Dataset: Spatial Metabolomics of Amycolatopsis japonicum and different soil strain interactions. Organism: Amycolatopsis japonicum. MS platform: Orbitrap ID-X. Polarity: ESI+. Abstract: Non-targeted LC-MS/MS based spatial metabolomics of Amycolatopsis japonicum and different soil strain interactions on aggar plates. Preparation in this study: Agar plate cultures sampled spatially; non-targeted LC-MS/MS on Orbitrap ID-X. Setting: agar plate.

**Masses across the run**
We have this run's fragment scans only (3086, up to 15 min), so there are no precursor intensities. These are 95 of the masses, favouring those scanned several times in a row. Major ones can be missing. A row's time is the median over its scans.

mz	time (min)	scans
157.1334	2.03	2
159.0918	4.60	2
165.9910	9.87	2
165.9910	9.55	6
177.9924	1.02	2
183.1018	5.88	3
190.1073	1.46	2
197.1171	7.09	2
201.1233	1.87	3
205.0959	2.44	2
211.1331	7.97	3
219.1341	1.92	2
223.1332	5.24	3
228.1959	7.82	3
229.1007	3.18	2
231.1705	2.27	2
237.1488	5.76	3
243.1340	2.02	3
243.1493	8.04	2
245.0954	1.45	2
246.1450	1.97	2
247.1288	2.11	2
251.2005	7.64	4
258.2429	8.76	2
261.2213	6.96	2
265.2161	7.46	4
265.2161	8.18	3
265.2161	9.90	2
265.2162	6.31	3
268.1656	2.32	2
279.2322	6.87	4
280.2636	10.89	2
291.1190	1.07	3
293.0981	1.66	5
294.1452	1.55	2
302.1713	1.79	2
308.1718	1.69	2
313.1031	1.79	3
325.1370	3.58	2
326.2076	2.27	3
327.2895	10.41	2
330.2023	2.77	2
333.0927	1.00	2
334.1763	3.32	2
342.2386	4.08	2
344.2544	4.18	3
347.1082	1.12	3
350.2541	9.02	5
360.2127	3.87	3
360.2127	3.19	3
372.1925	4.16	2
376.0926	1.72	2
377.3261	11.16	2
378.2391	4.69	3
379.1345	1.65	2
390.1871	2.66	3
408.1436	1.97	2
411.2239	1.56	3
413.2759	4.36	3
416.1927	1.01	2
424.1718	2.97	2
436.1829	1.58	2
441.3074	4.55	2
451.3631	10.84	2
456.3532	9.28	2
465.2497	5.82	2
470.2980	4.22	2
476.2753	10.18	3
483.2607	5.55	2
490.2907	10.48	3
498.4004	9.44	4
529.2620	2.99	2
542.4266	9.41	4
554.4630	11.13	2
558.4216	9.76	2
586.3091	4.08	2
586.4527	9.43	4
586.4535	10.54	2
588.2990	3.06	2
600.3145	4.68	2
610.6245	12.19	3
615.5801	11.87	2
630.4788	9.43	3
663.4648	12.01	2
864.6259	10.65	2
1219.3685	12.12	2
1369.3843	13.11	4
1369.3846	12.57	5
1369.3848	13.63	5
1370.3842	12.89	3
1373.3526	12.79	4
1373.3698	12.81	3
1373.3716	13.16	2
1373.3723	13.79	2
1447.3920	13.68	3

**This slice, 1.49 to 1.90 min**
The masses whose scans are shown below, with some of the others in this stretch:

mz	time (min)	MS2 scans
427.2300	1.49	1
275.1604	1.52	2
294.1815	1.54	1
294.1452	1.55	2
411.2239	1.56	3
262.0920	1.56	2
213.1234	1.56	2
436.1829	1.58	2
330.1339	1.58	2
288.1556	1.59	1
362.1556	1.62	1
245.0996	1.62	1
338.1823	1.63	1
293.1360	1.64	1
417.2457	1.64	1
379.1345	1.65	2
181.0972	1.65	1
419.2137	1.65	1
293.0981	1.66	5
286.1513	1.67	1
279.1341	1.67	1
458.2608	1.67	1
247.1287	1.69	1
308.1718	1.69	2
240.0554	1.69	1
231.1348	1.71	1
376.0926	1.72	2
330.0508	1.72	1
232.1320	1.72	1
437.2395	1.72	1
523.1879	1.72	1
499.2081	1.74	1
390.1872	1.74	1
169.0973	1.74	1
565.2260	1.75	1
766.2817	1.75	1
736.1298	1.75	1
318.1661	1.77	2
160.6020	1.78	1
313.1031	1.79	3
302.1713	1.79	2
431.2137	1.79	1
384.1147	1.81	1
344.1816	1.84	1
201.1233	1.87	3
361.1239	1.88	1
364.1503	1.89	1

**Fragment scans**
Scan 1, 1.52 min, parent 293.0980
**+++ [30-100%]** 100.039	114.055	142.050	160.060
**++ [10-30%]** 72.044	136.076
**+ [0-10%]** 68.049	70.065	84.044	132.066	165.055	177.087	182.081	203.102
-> Putatively EDDS (C10H16N2O8, [M+H]+): O=C(O)CC(NCCNC(CC(=O)O)C(=O)O)C(=O)O. Belongs to Organic acids and derivatives > Carboxylic acids and derivatives.
Peak assignments:
- 203.102: C8H15N2O4+ loss of C2H2O4
- 177.087: C6H13N2O4+ (*NCCNC(CC(=O)O)C(=O)O)
- 160.060: C6H10NO4+ (*CCNC(CC(=O)O)C(=O)O)
- 142.050: C6H8NO3+ loss of C4H9NO5
- 132.066: C5H10NO3+ loss of C5H7NO5
- 114.055: C5H8NO2+ loss of C5H9NO6
- 100.039: C4H6NO2+ loss of C6H11NO6
- 72.044: C3H6NO+
- 70.065: C4H8N+
- 68.049: C4H6N+

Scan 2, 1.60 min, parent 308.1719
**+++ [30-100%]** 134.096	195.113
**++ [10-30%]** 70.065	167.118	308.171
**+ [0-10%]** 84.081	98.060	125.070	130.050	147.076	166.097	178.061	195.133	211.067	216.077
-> Ion formula probably C14H22N5O3+. Confidence 0.57.
Peak assignments:
- 308.171: precursor
- 195.113: C10H15N2O2+ loss of C4H7N3O
- 167.118: C9H15N2O+ loss of C5H7N3O2
- 134.096: C9H12N+ loss of C5H10N4O3
- 125.070: C6H9N2O+ loss of C8H13N3O2
- 98.060: C5H8NO+
- 70.065: C4H8N+

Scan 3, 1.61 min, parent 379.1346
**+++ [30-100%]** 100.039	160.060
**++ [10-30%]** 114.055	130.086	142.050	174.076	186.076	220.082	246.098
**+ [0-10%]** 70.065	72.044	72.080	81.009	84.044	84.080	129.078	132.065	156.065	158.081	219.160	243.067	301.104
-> Likely formula C14H22N2O10 ([M+H]+, ion C14H23N2O10+). Confidence 0.98. Likely class: Carboxylic acids and derivatives.
Peak assignments:
- 246.098: C10H16NO6+ loss of C4H7NO4
- 220.082: C8H14NO6+ loss of C6H9NO4
- 186.076: C8H12NO4+ loss of C6H11NO6
- 174.076: C7H12NO4+
- 160.060: C6H10NO4+
- 158.081: C7H12NO3+
- 156.065: C7H10NO3+
- 142.050: C6H8NO3+
- 132.065: C5H10NO3+
- 130.086: C6H12NO2+
- 114.055: C5H8NO2+
- 100.039: C4H6NO2+
- 84.044: C4H6NO+
- 72.044: C3H6NO+
- 70.065: C4H8N+

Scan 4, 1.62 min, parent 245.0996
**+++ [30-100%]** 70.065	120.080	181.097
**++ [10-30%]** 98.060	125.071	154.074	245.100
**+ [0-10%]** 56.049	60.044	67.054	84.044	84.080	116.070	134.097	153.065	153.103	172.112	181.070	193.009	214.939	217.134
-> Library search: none. No formula scored well. Low-mass fragments fit 153.103 C8H13N2O+, 125.071 C6H9N2O+, 120.080 C8H10N+, 116.070 C5H10NO2+, 98.060 C5H8NO+, 84.080 C5H10N+, 84.044 C4H6NO+, 70.065 C4H8N+. Possible markers: 120.080 (phenylalanine immonium), 70.065 (proline immonium).

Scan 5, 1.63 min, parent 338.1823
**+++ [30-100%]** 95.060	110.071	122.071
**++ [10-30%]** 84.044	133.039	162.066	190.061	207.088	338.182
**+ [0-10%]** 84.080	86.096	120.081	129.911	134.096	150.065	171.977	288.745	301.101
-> Ion formula probably C15H24N5O4+. Confidence 0.62.
Peak assignments:
- 338.182: precursor
- 207.088: C9H11N4O2+ loss of C6H13NO2
- 190.061: C9H8N3O2+ loss of C6H16N2O2
- 162.066: C8H8N3O+ loss of C7H16N2O3
- 134.096: C9H12N+
- 133.039: C7H5N2O+
- 122.071: C6H8N3+
- 120.081: C8H10N+
- 110.071: C5H8N3+
- 95.060: C5H7N2+
- 86.096: C5H12N+
- 84.080: C5H10N+
- 84.044: C4H6NO+

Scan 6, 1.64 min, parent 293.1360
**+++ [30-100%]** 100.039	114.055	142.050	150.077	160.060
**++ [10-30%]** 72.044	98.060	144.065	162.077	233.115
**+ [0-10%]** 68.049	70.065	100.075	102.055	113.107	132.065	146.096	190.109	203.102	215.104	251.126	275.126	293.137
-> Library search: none. No formula scored well. Neutral losses: C2H4O2 to 233.115. Low-mass fragments fit 162.077 C7H8N5+, 160.060 C6H10NO4+, 150.077 C6H8N5+, 144.065 C6H10NO3+, 142.050 C6H8NO3+, 132.065 C5H10NO3+, 114.055 C5H8NO2+, 100.075 C5H10NO+, 100.039 C4H6NO2+, 98.060 C5H8NO+, 72.044 C3H6NO+.

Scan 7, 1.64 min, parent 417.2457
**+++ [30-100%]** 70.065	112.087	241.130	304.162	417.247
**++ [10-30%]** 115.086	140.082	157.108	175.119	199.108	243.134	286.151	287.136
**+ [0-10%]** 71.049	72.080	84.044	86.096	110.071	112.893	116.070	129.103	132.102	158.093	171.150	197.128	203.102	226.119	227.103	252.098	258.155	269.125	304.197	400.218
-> Tentatively Arg-Glu-Ile, CCC(C)C(NC(=O)C(CCC(=O)O)NC(=O)C(N)CCCN=C(N)N)C(=O)O or a related isomer (C17H32N6O6, [M+H]+). Confidence 0.52. Likely class: Polypeptides.
Structure candidates for C17H32N6O6 [M+H]+, most likely first:
- Arg-Glu-Ile, CCC(C)C(NC(=O)C(CCC(=O)O)NC(=O)C(N)CCCN=C(N)N)C(=O)O, p=0.18
- Arg-Glu-Leu, CC(C)CC(NC(=O)C(CCC(=O)O)NC(=O)C(N)CCCN=C(N)N)C(=O)O, p=0.11
- other, p=0.71
Peak assignments:
- 417.247: precursor
- 400.218: C17H30N5O6+ loss of NH3
- 304.197: C12H26N5O4+ loss of C5H7NO2
- 287.136: C13H21NO6+•
- 286.151: C11H20N5O4+ loss of C6H13NO2
- 269.125: C11H17N4O4+ loss of C6H16N2O2
- 241.130: C10H17N4O3+ loss of C7H16N2O3
- 226.119: C10H16N3O3+ loss of C7H17N3O3
- 199.108: C9H15N2O3+
- 197.128: C10H17N2O2+
- 175.119: C6H15N4O2+
- 157.108: C6H13N4O+
- 140.082: C6H10N3O+
- 132.102: C6H14NO2+
- 116.070: C5H10NO2+
- 115.086: C5H11N2O+
- 112.087: C5H10N3+
- 86.096: C5H12N+
- 72.080: C4H10N+
- 71.049: C4H7O+
- 70.065: C4H8N+

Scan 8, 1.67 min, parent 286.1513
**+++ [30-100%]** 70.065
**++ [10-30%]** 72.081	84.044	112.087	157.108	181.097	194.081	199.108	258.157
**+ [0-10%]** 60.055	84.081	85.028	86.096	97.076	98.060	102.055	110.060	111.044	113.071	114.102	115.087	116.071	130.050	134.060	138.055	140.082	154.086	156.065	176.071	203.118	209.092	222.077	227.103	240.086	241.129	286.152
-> Ion formula probably C11H20N5O4+. Confidence 0.50.
Structure candidates for C11H19N5O4 [M+H]+, most likely first:
- cyclo(L-arginyl-glutamyl), N=C(N)NCCCC1NC(=O)C(CCC(=O)O)NC1=O, p=0.13
- other, p=0.87
Peak assignments:
- 286.152: precursor
- 258.157: C10H20N5O3+ loss of CO
- 241.129: C10H17N4O3+ loss of CH3NO
- 209.092: C10H13N2O3+ loss of CH7N3O
- 199.108: C9H15N2O3+ loss of C2H5N3O
- 181.097: C9H13N2O2+ loss of C2H7N3O2
- 157.108: C6H13N4O+ loss of C5H7NO3
- 140.082: C6H10N3O+ loss of C5H10N2O3
- 134.060: C8H8NO+ loss of C3H12N4O3
- 130.050: C5H8NO3+ loss of C6H12N4O
- 115.087: C5H11N2O+ loss of C6H9N3O3
- 113.071: C5H9N2O+ loss of C6H11N3O3
- 112.087: C5H10N3+ loss of C6H10N2O4
- 111.044: C6H7O2+ loss of C5H13N5O2
- 110.060: C6H8NO+ loss of C5H12N4O3
- 98.060: C5H8NO+ loss of C6H12N4O3
- 84.081: C5H10N+
- 84.044: C4H6NO+
- 72.081: C4H10N+
- 70.065: C4H8N+

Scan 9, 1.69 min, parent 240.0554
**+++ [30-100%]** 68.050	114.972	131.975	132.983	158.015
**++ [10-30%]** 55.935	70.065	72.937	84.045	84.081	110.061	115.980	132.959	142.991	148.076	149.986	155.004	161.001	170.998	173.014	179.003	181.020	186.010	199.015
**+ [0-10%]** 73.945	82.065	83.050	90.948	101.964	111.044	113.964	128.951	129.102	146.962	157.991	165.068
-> Probably not a sample metabolite as such: iron adduct ion, FeC9H16N2O2+. Confidence 0.89.

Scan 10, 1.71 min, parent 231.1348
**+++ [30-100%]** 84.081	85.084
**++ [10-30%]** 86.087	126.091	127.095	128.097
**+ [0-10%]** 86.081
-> Likely N,N'-Diacetyl-lysine, CC(=O)NCCCCC(NC(C)=O)C(=O)O (C10H18N2O4, [M+H]+). Confidence 0.75.
Structure candidates for C10H18N2O4 [M+H]+, most likely first:
- N,N'-Diacetyl-lysine, CC(=O)NCCCCC(NC(C)=O)C(=O)O, p=0.75
- other, p=0.25
Peak assignments:
- 126.091: C7H12NO+ loss of C3H7NO3
- 84.081: C5H10N+ loss of C5H9NO4

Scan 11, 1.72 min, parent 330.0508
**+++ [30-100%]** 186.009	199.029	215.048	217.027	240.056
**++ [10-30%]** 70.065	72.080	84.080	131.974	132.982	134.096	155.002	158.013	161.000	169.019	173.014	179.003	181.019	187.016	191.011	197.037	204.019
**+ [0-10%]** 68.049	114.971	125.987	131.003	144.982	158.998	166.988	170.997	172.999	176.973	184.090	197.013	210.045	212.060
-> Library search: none. No formula scored well. Low-mass fragments fit 84.080 C5H10N+, 72.080 C4H10N+, 70.065 C4H8N+, 68.049 C4H6N+. Possible markers: 70.065 (proline immonium).

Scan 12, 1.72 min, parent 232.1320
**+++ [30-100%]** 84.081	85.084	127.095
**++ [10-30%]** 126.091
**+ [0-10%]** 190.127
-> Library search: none. No formula scored well. Low-mass fragments fit 126.091 C7H12NO+, 84.081 C5H10N+. Possible markers: 84.081 (lysine or pipecolate immonium).

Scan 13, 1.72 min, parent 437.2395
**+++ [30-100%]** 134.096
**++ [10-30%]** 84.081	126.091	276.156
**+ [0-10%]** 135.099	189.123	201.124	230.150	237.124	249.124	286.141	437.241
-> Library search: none. Candidate ion formulas, none certain: C21H33N4O6+ 0.27. Low-mass fragments fit 134.096 C9H12N+, 126.091 C7H12NO+, 84.081 C5H10N+.

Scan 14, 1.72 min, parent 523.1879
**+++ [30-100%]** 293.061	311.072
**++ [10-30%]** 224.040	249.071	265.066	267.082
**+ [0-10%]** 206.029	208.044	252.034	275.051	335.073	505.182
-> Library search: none. Candidate ion formulas, none certain: C19H31N4O13+ 0.37.

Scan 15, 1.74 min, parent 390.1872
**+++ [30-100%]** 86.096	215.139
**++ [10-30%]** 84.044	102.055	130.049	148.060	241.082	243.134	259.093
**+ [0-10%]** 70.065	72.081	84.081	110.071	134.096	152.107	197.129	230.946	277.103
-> Tentatively Leu-Glu-Glu, CC(C)CC(N)C(=O)NC(CCC(=O)O)C(=O)NC(CCC(=O)O)C(=O)O or a related isomer (C16H27N3O8, [M+H]+). Confidence 0.52. Likely class: Polypeptides.
Structure candidates for C16H27N3O8 [M+H]+, most likely first:
- Leu-Glu-Glu, CC(C)CC(N)C(=O)NC(CCC(=O)O)C(=O)NC(CCC(=O)O)C(=O)O, p=0.23
- Ile-Glu-Glu, CCC(C)C(N)C(=O)NC(CCC(=O)O)C(=O)NC(CCC(=O)O)C(=O)O, p=0.06
- other, p=0.71
Peak assignments:
- 277.103: C10H17N2O7+ loss of C6H11NO
- 259.093: C10H15N2O6+ loss of C6H13NO2
- 243.134: C11H19N2O4+ loss of C5H9NO4
- 241.082: C10H13N2O5+ loss of C6H15NO3
- 215.139: C10H19N2O3+ loss of C6H9NO5
- 197.129: C10H17N2O2+ loss of C6H11NO6
- 148.060: C5H10NO4+
- 134.096: C9H12N+
- 130.049: C5H8NO3+
- 110.071: C5H8N3+
- 102.055: C4H8NO2+
- 86.096: C5H12N+
- 84.081: C5H10N+
- 84.044: C4H6NO+

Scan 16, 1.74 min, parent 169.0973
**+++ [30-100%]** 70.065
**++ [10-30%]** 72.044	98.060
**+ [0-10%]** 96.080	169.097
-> Likely Cyclo(-Ala-Pro), CC1N=C(O)C2CCCN2C1=O (C8H12N2O2, [M+H]+). Confidence 0.71. Likely class: Carboxylic acids and derivatives.
Structure candidates for C8H12N2O2 [M+H]+, most likely first:
- Cyclo(-Ala-Pro), CC1N=C(O)C2CCCN2C1=O, p=0.71
- other, p=0.29
Peak assignments:
- 169.097: precursor
- 98.060: C5H8NO+ loss of C3H5NO
- 72.044: C3H6NO+ loss of C5H7NO
- 70.065: C4H8N+ pyrrolinium (proline/pyrrolidine immonium)

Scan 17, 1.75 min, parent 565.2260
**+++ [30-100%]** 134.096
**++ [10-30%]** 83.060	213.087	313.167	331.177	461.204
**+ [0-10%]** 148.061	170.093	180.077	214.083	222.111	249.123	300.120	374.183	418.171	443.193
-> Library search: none. No formula scored well. Low-mass fragments fit 134.096 C9H12N+, 83.060 C4H7N2+.

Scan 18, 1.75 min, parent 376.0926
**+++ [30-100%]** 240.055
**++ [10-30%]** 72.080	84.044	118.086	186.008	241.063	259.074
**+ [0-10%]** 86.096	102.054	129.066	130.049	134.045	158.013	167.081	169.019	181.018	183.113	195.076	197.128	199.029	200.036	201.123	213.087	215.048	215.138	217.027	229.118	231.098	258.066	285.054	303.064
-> Probably not a sample metabolite as such: iron adduct ion, FeC13H24N2O7+. Confidence 0.52.

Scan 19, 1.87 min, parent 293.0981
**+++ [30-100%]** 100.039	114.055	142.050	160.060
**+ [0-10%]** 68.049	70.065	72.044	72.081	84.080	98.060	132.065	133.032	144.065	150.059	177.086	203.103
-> [M+H]+, C10H16N2O8, O=C(O)CC(NCCNC(CC(=O)O)C(=O)O)C(=O)O, EDDS [level 2]. Compound class: Organic acids and derivatives > Carboxylic acids and derivatives.
Peak assignments:
- 203.103: C8H15N2O4+ loss of C2H2O4
- 177.086: C6H13N2O4+ (*NCCNC(CC(=O)O)C(=O)O)
- 160.060: C6H10NO4+ (*CCNC(CC(=O)O)C(=O)O)
- 142.050: C6H8NO3+ loss of C4H9NO5
- 132.065: C5H10NO3+ loss of C5H7NO5
- 114.055: C5H8NO2+ loss of C5H9NO6
- 100.039: C4H6NO2+ loss of C6H11NO6
- 72.044: C3H6NO+
- 70.065: C4H8N+
- 68.049: C4H6N+

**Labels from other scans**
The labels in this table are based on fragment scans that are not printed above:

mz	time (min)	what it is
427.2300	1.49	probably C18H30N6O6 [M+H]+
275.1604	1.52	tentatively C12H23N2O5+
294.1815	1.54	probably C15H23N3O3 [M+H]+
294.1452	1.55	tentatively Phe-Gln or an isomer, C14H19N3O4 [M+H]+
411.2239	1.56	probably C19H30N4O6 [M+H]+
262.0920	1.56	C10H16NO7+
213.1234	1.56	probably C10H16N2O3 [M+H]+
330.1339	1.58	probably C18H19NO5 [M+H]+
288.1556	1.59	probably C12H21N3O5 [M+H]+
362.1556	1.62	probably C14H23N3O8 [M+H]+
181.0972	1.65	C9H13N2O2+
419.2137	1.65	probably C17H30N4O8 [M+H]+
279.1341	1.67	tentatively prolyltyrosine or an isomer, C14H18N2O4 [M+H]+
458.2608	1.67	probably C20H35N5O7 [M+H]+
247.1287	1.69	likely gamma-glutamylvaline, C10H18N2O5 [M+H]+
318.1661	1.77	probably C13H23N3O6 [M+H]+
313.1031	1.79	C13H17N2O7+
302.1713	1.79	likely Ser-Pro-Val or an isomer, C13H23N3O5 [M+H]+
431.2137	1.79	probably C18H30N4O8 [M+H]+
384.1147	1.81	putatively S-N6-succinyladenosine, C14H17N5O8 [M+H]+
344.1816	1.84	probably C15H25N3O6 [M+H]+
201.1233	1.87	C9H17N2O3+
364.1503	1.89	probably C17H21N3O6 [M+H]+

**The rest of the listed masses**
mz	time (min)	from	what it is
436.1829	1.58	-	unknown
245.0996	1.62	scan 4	unknown
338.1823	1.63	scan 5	tentatively C15H24N5O4+
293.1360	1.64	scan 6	unknown
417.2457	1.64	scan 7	tentatively Arg-Glu-Ile or an isomer, C17H32N6O6 [M+H]+
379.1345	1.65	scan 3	probably C14H22N2O10 [M+H]+
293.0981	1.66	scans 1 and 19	putatively EDDS, C10H16N2O8 [M+H]+
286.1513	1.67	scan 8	tentatively C11H20N5O4+
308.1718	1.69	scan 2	tentatively C14H22N5O3+
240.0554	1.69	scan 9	probably an iron adduct ion
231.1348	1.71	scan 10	likely N,N'-Diacetyl-lysine, C10H18N2O4 [M+H]+
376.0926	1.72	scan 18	probably an iron adduct ion
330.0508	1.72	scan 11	unknown
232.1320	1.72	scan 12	unknown
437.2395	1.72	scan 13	unknown
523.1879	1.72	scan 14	unknown
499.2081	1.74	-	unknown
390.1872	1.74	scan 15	tentatively Leu-Glu-Glu or an isomer, C16H27N3O8 [M+H]+
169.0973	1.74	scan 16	likely Cyclo(-Ala-Pro), C8H12N2O2 [M+H]+
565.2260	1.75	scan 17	unknown
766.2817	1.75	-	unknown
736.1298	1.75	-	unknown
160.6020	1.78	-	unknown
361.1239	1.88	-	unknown